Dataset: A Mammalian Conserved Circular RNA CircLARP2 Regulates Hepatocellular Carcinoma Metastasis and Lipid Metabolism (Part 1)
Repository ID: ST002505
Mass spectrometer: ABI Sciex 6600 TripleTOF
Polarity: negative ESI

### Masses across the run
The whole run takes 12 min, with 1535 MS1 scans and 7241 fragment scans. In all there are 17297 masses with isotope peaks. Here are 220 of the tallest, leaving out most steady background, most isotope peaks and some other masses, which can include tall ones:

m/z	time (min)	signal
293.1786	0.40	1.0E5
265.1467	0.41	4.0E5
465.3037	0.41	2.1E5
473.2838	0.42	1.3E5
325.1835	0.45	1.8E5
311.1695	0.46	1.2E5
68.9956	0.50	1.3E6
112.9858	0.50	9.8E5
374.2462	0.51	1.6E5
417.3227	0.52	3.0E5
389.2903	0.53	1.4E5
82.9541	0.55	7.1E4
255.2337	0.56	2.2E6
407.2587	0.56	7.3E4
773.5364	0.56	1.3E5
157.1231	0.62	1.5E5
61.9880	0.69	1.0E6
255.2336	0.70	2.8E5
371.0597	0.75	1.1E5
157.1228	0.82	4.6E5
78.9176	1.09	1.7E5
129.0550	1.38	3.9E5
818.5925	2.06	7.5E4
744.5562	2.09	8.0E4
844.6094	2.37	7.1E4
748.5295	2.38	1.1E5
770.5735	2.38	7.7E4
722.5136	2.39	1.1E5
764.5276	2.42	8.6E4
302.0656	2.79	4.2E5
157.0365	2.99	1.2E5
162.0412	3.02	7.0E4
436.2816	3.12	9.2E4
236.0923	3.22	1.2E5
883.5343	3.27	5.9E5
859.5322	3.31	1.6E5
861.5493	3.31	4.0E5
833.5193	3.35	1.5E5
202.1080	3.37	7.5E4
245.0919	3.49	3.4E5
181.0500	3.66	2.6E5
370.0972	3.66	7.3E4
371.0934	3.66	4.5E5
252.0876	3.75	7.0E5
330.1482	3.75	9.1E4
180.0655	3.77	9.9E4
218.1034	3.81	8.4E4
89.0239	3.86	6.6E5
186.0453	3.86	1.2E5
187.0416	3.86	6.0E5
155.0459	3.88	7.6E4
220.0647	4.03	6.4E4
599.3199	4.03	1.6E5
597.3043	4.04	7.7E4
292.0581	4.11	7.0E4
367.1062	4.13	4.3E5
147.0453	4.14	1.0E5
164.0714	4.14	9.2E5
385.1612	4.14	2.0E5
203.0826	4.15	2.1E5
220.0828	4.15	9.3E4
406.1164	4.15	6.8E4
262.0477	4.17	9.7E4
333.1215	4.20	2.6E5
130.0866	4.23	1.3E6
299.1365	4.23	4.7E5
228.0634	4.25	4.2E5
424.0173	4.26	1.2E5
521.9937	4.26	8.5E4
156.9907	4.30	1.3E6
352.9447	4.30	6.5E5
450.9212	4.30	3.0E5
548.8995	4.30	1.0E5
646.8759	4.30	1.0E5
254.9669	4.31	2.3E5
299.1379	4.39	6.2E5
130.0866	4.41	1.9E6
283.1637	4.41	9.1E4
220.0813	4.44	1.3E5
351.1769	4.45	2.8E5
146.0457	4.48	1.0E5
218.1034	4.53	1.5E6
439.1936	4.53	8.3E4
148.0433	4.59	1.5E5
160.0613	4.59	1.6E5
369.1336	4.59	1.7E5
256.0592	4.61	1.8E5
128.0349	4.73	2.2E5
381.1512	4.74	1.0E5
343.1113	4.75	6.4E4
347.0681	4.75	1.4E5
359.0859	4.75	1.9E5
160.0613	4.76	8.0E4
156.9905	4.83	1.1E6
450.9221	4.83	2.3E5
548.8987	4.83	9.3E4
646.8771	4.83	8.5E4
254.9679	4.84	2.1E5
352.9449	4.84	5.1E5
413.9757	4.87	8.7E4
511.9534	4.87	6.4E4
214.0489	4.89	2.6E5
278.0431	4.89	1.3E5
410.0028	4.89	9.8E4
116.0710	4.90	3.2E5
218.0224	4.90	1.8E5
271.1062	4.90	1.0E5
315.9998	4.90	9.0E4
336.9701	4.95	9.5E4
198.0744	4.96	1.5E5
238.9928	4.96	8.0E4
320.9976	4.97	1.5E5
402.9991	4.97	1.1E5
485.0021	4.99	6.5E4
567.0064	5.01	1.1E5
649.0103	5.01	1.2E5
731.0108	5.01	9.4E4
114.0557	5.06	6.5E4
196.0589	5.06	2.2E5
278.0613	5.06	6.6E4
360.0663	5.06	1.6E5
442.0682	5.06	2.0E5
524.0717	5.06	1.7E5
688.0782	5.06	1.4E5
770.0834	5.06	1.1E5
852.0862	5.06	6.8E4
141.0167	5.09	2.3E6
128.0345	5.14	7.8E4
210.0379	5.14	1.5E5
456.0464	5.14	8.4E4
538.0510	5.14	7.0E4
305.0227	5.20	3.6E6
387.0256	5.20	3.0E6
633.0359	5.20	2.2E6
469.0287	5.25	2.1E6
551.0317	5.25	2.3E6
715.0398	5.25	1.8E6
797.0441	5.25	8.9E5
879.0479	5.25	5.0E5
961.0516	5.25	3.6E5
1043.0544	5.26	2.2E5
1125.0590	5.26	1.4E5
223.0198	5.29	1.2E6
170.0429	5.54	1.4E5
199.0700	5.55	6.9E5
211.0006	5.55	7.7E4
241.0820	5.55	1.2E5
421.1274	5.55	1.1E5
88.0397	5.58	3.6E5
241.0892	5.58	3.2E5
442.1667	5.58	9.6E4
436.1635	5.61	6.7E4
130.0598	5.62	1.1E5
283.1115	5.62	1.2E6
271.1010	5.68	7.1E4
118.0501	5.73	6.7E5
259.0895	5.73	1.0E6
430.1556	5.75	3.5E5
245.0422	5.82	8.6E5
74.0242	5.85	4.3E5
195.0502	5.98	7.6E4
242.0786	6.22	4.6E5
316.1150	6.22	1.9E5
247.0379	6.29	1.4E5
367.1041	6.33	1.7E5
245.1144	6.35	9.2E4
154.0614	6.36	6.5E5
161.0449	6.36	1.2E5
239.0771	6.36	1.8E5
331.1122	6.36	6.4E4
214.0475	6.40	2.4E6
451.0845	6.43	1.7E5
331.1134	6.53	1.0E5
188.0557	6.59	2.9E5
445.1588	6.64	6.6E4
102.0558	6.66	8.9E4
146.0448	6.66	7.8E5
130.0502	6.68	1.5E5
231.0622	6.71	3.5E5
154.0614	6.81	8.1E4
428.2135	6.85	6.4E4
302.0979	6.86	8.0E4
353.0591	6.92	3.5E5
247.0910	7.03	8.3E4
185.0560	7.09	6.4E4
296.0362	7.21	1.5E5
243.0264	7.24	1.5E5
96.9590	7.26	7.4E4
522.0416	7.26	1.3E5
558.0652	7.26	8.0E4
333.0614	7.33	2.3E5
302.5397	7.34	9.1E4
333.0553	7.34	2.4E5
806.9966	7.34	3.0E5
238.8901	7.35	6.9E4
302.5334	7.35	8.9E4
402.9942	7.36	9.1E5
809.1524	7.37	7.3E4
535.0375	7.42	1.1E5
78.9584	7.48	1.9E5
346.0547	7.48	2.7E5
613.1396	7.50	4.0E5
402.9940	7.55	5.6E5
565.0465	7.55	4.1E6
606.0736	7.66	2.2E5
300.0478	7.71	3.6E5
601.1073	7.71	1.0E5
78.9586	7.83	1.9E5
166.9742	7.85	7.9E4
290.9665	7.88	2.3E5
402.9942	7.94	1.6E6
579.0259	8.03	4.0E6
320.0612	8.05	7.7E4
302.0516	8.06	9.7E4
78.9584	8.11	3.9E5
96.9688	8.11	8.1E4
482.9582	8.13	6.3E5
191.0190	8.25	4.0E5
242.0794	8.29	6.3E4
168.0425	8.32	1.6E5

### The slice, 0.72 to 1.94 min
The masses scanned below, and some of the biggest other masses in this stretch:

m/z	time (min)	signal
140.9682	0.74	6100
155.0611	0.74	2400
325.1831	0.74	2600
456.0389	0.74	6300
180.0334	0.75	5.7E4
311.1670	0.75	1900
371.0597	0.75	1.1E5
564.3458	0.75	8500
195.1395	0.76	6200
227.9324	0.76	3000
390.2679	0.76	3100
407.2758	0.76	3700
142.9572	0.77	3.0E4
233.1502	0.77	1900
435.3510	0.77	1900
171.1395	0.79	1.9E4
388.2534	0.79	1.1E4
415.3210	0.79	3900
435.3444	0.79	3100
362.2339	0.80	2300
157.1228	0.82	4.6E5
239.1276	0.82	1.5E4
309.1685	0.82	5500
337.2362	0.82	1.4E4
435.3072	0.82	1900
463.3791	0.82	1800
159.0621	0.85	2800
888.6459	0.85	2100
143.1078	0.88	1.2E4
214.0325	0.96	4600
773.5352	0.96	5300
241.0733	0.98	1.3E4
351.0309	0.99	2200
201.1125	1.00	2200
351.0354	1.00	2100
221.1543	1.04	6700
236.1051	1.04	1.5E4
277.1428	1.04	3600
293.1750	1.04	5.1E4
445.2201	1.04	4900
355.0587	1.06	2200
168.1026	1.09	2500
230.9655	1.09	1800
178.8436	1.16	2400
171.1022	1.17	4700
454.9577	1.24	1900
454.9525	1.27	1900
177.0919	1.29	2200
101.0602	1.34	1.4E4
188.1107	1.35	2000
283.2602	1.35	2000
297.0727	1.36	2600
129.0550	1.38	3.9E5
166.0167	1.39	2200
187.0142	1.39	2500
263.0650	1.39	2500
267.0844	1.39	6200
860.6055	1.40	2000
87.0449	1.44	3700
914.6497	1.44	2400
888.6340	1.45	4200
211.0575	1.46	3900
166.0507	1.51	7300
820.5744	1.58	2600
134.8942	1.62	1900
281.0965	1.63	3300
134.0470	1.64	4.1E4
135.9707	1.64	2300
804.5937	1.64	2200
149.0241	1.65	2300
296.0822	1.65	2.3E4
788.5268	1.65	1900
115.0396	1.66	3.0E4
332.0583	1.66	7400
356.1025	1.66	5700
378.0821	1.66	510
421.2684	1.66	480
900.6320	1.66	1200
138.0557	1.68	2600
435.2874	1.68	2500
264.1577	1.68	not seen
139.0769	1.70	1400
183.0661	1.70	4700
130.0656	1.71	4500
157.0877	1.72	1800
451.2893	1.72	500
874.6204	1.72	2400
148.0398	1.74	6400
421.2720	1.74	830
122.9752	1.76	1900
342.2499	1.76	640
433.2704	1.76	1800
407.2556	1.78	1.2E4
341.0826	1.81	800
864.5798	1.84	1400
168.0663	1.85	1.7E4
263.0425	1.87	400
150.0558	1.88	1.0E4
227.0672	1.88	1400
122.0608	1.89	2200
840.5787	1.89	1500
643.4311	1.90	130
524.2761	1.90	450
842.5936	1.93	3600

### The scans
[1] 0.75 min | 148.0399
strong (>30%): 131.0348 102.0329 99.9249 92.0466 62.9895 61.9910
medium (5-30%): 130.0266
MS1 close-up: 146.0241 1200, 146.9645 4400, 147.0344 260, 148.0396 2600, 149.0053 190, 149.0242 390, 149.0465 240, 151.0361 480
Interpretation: Best ion formula, uncertain: C8H6NO2-. Some main peaks are unassigned, so the spectrum may be mixed.

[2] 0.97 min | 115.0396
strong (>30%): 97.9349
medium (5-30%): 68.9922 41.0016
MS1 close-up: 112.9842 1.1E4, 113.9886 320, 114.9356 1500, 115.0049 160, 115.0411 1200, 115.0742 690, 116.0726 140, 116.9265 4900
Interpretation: Best ion formula, uncertain: C5H7O3-. A better scan would help confirm this. Some main peaks are unassigned, so the spectrum may be mixed. The spectrum may be mixed.

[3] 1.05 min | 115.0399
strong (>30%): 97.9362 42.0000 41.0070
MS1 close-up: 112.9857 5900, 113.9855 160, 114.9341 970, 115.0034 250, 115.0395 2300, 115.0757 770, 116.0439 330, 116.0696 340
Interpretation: Best ion formula, uncertain: C5H7O3-. Some main peaks are unassigned, so the spectrum may be mixed.

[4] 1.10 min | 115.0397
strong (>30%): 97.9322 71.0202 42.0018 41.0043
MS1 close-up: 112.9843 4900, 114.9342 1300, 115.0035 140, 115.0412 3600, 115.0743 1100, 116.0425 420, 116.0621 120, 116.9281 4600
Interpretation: Best ion formula, uncertain: C5H7O3-. Some main peaks are unassigned, so the spectrum may be mixed.

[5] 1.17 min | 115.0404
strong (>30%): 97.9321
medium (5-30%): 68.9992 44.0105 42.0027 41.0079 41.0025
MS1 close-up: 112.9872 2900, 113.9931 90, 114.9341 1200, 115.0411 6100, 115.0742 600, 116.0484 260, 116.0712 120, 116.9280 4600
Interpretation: C5H7O3-; most likely C5H8O3 as [M-H]-. No structure assigned. Some main peaks are unassigned, so the spectrum may be mixed.

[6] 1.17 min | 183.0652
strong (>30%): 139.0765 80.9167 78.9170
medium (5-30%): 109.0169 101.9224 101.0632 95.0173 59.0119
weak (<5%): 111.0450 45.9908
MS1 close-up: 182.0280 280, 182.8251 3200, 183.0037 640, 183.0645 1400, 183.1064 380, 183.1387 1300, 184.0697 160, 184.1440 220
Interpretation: Best ion formula, uncertain: C9H11O4-. The call may need more than this one scan. Some main peaks are unassigned, so the spectrum may be mixed. The spectrum may be mixed.

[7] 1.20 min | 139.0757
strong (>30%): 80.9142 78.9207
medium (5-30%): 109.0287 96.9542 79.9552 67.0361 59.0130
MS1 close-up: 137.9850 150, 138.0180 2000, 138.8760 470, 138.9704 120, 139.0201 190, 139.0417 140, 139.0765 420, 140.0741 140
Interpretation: C8H11O2-; most likely C8H12O2 as [M-H]-. No structure assigned. Some main peaks are unassigned, so the spectrum may be mixed. The spectrum may be mixed.

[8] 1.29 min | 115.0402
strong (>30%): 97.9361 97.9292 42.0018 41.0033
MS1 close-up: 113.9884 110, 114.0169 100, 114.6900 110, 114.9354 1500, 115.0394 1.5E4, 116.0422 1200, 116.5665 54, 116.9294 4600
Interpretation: Best ion formula, uncertain: C5H7O3-. Some main peaks are unassigned, so the spectrum may be mixed.

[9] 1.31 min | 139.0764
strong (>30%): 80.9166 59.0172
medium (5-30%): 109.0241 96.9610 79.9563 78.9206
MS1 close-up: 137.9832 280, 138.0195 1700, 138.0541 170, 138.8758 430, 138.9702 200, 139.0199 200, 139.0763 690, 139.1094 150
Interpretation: C8H11O2-; most likely C8H12O2 as [M-H]-. No structure assigned. Some main peaks are unassigned, so the spectrum may be mixed. The spectrum may be mixed.

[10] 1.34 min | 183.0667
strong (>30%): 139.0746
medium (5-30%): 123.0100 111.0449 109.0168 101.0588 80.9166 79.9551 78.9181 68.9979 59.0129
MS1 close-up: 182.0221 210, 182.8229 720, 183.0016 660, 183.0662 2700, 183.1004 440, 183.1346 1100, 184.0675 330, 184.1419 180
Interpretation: Best ion formula, uncertain: C9H11O4-. The call may need more than this one scan. The spectrum may be mixed.

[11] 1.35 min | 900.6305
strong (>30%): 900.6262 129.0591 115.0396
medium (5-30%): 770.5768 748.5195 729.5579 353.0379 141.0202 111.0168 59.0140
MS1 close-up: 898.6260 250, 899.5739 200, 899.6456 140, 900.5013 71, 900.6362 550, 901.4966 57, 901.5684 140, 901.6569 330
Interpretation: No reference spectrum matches. Formula: undetermined. Small ions: 141.0202 C6H5O4-, 115.0396 C5H7O3-, 59.0140 C2H3O2-.

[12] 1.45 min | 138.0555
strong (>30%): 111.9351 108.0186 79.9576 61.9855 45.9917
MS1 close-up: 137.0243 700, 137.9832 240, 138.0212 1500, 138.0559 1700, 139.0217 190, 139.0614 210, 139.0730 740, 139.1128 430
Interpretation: Composition C7H8NO2-; not identified further. A better scan would help confirm this. Some main peaks are unassigned, so the spectrum may be mixed. The spectrum may be mixed.

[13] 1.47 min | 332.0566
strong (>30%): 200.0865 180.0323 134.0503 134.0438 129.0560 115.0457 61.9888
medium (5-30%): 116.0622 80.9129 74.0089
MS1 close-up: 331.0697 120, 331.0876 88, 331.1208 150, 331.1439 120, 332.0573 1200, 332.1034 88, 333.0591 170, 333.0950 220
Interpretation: Best ion formula, uncertain: C11H15ClN5O3S-. Another ion of the same compound would help confirm this.

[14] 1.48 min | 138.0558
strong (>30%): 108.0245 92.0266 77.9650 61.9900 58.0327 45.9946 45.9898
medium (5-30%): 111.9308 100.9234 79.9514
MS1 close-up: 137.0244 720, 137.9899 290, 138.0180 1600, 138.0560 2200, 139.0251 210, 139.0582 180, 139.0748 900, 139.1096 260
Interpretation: Best ion formula, uncertain: C7H8NO2-. Some main peaks are unassigned, so the spectrum may be mixed.

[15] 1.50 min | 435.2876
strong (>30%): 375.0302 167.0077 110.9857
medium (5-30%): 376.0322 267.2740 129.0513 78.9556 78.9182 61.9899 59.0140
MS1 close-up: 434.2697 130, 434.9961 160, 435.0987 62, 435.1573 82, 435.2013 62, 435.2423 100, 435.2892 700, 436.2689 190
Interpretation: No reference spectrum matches. Formula: undetermined. Small ions: 59.0140 C2H3O2-. The spectrum may be mixed.

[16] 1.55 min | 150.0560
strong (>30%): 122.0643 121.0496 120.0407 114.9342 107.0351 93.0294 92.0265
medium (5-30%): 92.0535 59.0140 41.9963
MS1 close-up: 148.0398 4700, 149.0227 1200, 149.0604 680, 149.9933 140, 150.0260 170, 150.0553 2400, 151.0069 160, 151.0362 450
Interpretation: C8H8NO2-; most likely C8H9NO2 as [M-H]-. No structure assigned. Some main peaks are unassigned, so the spectrum may be mixed.

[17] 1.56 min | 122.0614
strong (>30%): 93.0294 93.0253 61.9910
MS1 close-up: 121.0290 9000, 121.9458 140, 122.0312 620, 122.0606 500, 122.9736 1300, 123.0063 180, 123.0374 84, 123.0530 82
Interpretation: Best ion formula, uncertain: C7H8NO-. May be an in-source fragment. Some main peaks are unassigned, so the spectrum may be mixed. The spectrum may be mixed.

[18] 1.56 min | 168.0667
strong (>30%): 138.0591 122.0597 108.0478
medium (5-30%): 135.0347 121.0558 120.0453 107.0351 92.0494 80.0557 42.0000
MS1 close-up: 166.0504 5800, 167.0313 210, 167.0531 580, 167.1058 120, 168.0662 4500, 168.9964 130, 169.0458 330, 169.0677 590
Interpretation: Best ion formula, uncertain: C8H10NO3-. Another ion of the same compound would help confirm this.

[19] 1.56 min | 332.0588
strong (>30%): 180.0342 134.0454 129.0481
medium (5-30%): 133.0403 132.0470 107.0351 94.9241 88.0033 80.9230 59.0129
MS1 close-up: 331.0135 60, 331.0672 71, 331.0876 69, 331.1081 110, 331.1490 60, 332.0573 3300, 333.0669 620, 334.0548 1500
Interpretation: [M+Cl]- of C11H15N5O3S, probably 5'-methylthioadenosine, CSCC1OC(n2cnc3c(N)ncnc32)C(O)C1O.
Chance of each structure for C11H15N5O3S [M+Cl]-:
  5'-methylthioadenosine, CSCC1OC(n2cnc3c(N)ncnc32)C(O)C1O (71%)
  not listed (29%)

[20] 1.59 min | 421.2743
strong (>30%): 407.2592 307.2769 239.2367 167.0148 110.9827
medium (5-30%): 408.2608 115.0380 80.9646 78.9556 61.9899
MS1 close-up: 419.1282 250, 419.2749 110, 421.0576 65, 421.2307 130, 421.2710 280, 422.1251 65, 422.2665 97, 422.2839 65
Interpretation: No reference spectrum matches. Ranked ion formulas (unconfirmed): C21H42O6P-, score 0.21. The spectrum may be mixed.

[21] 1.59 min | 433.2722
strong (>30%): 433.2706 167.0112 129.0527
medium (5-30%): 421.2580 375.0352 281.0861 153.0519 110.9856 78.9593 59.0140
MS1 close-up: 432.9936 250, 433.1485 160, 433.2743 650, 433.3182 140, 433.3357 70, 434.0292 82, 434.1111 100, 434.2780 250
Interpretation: Best ion formula, uncertain: C22H42O6P-. A better scan would help confirm this. The spectrum may be mixed.

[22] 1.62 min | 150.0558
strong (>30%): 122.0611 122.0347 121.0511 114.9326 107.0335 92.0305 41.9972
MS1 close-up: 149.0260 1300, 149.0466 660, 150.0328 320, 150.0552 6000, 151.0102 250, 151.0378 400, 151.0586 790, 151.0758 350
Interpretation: C8H8NO2-; most likely C8H9NO2 as [M-H]-. No structure assigned. Some main peaks are unassigned, so the spectrum may be mixed.

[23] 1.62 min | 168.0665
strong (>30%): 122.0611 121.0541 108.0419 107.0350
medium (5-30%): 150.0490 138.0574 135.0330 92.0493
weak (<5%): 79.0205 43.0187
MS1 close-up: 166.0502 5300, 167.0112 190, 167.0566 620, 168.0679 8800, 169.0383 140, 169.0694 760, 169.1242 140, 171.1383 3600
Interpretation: Composition C8H10NO3-; not identified further. Another ion of the same compound would help confirm this.

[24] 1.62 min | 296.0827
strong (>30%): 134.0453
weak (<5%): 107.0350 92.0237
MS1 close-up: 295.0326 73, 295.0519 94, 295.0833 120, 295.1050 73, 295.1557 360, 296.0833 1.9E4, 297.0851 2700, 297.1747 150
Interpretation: Appears at about the same time as scan 19, and together they fit one molecule, C11H15N5O3S, as [M+Cl]- there and [M-H]- here. Tentatively 5'-methylthioadenosine, CSCC1OC(n2cnc3c(N)ncnc32)C(O)C1O (C11H15N5O3S, [M-H]-).
Chance of each structure for C11H15N5O3S [M-H]-:
  5'-methylthioadenosine, CSCC1OC(n2cnc3c(N)ncnc32)C(O)C1O (52%)
  not listed (48%)

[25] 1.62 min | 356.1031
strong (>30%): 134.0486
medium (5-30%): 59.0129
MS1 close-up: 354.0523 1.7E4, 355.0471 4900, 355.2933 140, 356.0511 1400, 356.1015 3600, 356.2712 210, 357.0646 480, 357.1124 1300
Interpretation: Elutes with scan 19, and the two masses fit one molecule, C11H15N5O3S, as [M+Cl]- there and [M+CH3COO]- here. [M+CH3COO]- of C11H15N5O3S, probably 5'-methylthioadenosine, CSCC1OC(n2cnc3c(N)ncnc32)C(O)C1O.
Chance of each structure for C11H15N5O3S [M+CH3COO]-:
  5'-methylthioadenosine, CSCC1OC(n2cnc3c(N)ncnc32)C(O)C1O (81%)
  not listed (19%)

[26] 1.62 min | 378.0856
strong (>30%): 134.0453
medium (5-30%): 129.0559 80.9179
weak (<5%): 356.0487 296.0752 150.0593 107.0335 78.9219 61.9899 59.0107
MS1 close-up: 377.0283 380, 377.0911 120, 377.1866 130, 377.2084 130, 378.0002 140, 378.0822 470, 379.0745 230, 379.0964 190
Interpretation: Appears at about the same time as scan 19, and the two masses fit one molecule, C11H15N5O3S, as [M+Cl]- there and [M-H+CH3COONa]- here. That would make the ion C13H17N5NaO5S-.

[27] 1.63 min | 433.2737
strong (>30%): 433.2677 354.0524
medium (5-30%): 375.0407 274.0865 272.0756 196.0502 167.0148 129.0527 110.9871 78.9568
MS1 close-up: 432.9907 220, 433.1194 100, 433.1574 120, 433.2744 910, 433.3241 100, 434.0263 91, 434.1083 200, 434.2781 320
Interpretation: Best ion formula, uncertain: C22H42O6P-. A better scan would help confirm this. Some main peaks are unassigned, so the spectrum may be mixed.

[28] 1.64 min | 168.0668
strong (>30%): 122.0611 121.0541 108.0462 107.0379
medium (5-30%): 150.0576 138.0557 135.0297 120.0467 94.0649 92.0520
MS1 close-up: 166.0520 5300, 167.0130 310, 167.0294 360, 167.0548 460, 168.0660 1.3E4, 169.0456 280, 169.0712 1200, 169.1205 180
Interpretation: Neutral formula C8H11NO3 ([M-H]-); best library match pyridoxine, SMILES c1(CO)c(CO)cnc(C)c1O.

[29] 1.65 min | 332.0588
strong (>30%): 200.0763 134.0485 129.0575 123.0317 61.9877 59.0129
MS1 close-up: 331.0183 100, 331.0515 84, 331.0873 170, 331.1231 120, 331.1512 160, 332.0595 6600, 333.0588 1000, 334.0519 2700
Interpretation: Composition C11H15ClN5O3S-; not identified further. Another ion of the same compound would help confirm this.

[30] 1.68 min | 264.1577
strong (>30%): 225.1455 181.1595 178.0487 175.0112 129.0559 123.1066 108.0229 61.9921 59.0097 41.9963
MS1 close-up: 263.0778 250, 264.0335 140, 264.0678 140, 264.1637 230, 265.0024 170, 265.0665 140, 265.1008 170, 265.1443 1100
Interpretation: Best ion formula, uncertain: C13H23NNaO3-. Another ion of the same compound would help confirm this. Some main peaks are unassigned, so the spectrum may be mixed.

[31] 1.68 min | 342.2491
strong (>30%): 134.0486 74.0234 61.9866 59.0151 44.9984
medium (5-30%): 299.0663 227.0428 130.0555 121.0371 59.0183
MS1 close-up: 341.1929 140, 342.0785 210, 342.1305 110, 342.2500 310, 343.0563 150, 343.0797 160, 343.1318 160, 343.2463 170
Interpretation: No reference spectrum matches. Formula: undetermined. Small ions: 74.0234 C2H4NO2-, 59.0151 C2H3O2-. Commonly read as 74.0234 (glycinate), though other structures fit. The spectrum may be mixed.

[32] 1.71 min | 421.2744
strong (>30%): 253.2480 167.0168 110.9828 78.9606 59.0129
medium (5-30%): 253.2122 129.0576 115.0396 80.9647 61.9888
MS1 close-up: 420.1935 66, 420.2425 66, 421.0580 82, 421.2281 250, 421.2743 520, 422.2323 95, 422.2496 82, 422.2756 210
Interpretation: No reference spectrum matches. Formula: undetermined. Small ions: 115.0396 C5H7O3-, 59.0129 C2H3O2-. The spectrum may be mixed.

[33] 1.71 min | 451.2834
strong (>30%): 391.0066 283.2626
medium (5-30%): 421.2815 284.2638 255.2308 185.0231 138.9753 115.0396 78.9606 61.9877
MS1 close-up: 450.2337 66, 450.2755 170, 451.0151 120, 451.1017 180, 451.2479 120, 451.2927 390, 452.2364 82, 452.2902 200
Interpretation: C22H44O7P-; most likely C22H45O7P as [M-H]-. No structure assigned.
Chance of each structure for C22H45O7P [M-H]-:
  CCCCCCCCCCCCCCCCCC(=O)OCC(O)COP(=O)(O)OC (44%)
  (2-methoxy-3-phosphonooxypropyl) octadecanoate, CCCCCCCCCCCCCCCCCC(=O)OCC(COP(=O)(O)O)OC (6%)
  not listed (50%)

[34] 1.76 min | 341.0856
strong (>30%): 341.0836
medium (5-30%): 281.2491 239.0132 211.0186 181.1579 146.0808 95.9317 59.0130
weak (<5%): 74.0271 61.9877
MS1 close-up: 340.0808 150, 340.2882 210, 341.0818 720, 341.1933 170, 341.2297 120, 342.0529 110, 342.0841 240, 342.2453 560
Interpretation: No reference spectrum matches. Formula: undetermined. Small ions: 146.0808 C6H12NO3-, 59.0130 C2H3O2-.

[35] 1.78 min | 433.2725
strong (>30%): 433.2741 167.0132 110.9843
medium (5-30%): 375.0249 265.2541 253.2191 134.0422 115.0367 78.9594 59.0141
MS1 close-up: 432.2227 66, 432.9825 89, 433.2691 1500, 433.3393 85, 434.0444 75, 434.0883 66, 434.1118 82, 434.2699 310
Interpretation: Best ion formula, uncertain: C22H42O6P-.

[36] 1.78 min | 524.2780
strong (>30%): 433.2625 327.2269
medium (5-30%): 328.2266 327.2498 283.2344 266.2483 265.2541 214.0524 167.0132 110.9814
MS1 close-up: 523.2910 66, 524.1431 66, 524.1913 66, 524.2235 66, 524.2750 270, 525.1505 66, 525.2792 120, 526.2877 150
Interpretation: C27H43NO7P-; most likely C27H44NO7P as [M-H]-. No structure assigned. A better scan would help confirm this. The spectrum may be mixed.

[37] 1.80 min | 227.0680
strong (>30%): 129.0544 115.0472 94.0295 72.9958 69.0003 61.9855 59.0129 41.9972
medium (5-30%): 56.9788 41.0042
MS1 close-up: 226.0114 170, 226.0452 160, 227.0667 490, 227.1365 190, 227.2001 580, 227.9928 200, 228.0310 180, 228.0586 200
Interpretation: Composition C9H11N2O5-; not identified further. A better scan would help confirm this. The spectrum may be mixed.

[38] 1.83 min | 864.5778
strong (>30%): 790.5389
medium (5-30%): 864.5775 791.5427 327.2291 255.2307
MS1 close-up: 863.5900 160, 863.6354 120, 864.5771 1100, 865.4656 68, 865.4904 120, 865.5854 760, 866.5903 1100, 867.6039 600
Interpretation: Fragment formulas: 790.5389 C45H77NO8P-, 327.2291 C15H36O5P-, 255.2307 C16H31O2-. Likely the lipid PC 38:6 (C46H80NO8P, [M+CH3COO]-).

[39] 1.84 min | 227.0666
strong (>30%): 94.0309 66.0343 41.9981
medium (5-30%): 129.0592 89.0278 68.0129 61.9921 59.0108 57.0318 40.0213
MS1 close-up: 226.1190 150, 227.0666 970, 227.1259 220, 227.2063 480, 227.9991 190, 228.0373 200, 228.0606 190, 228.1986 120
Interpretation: C9H11N2O5-; most likely C9H12N2O5 as [M-H]-. No structure assigned.
Chance of each structure for C9H12N2O5 [M-H]-:
  deoxyuridine, O=c1ccn(C2CC(O)C(CO)O2)c(=O)[nH]1 (29%)
  not listed (71%)

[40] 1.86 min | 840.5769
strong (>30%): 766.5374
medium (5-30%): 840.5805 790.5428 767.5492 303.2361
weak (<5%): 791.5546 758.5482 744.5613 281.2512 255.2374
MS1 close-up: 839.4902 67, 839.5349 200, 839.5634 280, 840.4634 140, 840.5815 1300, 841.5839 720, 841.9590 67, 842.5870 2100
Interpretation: Likely the lipid PC 36:4 (C44H80NO8P, [M+CH3COO]-).

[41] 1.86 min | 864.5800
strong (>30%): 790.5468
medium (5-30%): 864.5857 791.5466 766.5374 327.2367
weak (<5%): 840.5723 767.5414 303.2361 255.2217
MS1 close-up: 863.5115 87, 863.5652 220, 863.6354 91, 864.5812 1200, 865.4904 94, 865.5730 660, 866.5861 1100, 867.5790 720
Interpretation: Best ion formula, uncertain: C48H83NO10P-.

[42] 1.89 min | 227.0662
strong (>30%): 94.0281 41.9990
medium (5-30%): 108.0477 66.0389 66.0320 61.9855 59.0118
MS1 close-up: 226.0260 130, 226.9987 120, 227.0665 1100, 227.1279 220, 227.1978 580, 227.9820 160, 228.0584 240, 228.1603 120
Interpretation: Best ion formula, uncertain: C9H11N2O5-. The spectrum may be mixed.

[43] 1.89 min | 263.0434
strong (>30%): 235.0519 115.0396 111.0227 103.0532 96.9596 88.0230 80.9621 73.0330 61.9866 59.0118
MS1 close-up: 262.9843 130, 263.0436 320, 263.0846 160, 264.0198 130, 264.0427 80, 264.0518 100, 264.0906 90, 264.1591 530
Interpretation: Appears at about the same time as scan 39, and together they fit one molecule, C9H12N2O5, as [M-H]- there and [M+Cl]- here. The ion is then C9H12ClN2O5-.

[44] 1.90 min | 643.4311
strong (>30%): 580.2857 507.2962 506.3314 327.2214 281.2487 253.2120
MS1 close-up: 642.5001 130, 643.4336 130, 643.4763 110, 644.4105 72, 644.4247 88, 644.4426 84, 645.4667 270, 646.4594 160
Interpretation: Best ion formula, uncertain: C35H64O8P-. The spectrum may be mixed.

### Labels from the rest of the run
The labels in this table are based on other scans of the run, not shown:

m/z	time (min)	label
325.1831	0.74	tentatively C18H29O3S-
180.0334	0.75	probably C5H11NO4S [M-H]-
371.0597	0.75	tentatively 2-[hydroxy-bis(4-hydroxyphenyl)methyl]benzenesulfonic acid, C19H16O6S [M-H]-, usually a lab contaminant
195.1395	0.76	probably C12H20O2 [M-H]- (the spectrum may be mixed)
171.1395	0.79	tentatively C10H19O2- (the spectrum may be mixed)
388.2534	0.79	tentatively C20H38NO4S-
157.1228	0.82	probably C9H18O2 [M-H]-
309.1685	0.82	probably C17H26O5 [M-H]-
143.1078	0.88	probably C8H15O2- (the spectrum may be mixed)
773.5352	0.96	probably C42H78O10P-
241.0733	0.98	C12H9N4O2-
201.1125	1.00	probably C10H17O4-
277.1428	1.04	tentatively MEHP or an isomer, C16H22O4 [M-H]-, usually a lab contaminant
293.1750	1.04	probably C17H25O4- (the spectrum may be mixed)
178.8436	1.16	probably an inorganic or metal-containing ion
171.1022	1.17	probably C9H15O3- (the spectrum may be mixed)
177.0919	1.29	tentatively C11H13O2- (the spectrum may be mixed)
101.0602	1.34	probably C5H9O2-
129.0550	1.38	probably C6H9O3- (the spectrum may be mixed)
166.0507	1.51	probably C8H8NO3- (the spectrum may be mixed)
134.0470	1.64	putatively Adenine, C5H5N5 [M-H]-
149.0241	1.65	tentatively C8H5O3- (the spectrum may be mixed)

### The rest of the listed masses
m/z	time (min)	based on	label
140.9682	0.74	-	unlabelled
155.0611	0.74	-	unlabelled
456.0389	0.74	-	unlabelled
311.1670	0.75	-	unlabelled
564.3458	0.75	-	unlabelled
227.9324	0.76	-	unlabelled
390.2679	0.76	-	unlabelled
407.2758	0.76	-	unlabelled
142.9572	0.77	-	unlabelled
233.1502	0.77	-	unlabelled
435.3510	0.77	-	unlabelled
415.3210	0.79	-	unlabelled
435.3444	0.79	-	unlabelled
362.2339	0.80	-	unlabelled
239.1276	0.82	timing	probably [M-H+CH3COONa]- of the molecule that gives 157.1228 (C9H18O2)
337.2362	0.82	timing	probably [2M+Na-2H]- of the molecule that gives 157.1228 (C9H18O2)
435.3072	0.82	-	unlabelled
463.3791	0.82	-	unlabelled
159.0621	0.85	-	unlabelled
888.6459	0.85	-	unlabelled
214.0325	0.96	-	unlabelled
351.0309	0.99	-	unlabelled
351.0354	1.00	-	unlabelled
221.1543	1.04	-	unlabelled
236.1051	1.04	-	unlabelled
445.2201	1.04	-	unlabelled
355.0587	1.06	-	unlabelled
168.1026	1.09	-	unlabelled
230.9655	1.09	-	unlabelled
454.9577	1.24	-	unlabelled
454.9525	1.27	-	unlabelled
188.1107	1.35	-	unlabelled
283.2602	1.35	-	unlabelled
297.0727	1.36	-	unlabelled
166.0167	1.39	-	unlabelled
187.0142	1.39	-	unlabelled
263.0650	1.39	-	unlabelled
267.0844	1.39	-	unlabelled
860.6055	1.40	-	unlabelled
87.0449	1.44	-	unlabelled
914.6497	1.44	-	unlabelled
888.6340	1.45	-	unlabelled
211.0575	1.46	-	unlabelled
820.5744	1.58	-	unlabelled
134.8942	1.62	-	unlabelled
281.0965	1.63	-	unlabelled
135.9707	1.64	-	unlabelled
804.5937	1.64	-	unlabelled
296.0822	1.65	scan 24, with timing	probably [M-H]- of the molecule that gives 332.0583 (likely 5'-methylthioadenosine)
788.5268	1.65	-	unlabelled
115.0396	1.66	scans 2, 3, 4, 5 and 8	probably C5H8O3 [M-H]- (the spectrum may be mixed)
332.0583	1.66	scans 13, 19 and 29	likely 5'-methylthioadenosine, C11H15N5O3S [M+Cl]-
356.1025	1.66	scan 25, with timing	probably [M+CH3COO]- of the molecule that gives 332.0583 (likely 5'-methylthioadenosine)
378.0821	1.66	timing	probably [M-H+CH3COONa]- of the molecule that gives 332.0583 (likely 5'-methylthioadenosine)
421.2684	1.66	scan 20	unlabelled
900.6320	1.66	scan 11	unlabelled
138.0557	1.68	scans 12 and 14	probably C7H8NO2- (the spectrum may be mixed)
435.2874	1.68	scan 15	unlabelled
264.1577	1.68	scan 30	tentatively C13H23NNaO3- (the spectrum may be mixed) (not in the survey scan, so doubtful)
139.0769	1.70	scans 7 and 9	probably C8H12O2 [M-H]- (the spectrum may be mixed)
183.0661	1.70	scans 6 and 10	tentatively C9H11O4- (the spectrum may be mixed)
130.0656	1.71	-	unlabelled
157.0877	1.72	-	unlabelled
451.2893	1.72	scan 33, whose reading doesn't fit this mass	unlabelled
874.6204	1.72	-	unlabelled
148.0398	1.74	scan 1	tentatively C8H6NO2- (the spectrum may be mixed)
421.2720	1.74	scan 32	unlabelled
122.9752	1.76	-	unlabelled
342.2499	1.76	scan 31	unlabelled
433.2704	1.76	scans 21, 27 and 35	tentatively C22H42O6P- (the spectrum may be mixed)
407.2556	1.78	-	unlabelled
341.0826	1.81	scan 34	unlabelled
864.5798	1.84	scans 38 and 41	likely PC 38:6, C46H80NO8P [M+CH3COO]-
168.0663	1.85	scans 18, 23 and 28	putatively pyridoxine, C8H11NO3 [M-H]-
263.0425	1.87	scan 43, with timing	probably [M+Cl]- of the molecule that gives 227.0672 (C9H12N2O5)
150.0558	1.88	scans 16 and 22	probably C8H9NO2 [M-H]- (the spectrum may be mixed)
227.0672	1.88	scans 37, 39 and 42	probably C9H12N2O5 [M-H]-
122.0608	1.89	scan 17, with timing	C7H8NO-, probably an in-source fragment of the molecule that gives 168.0663 (putatively pyridoxine)
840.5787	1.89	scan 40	likely PC 36:4, C44H80NO8P [M+CH3COO]-
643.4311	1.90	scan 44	tentatively C35H64O8P- (the spectrum may be mixed)
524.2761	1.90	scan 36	probably C27H44NO7P [M-H]- (the spectrum may be mixed)
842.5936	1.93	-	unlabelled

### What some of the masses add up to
- At 0.82 min, 3 masses probably come from one molecule, C9H18O2: 157.1228 [M-H]-, 239.1276 [M-H+CH3COONa]- and 337.2362 [2M+Na-2H]-.
- At 1.66 min, 4 masses probably come from one molecule, likely 5'-methylthioadenosine (C11H15N5O3S): 332.0583 [M+Cl]-, 296.0822 [M-H]-, 356.1025 [M+CH3COO]- and 378.0821 [M-H+CH3COONa]-.
- At 1.85 min, 2 masses probably come from one molecule, putatively pyridoxine (C8H11NO3): 168.0663 [M-H]- and 122.0608 fragment.
- At 1.88 min, 2 masses probably come from one molecule, C9H12N2O5: 227.0672 [M-H]- and 263.0425 [M+Cl]-.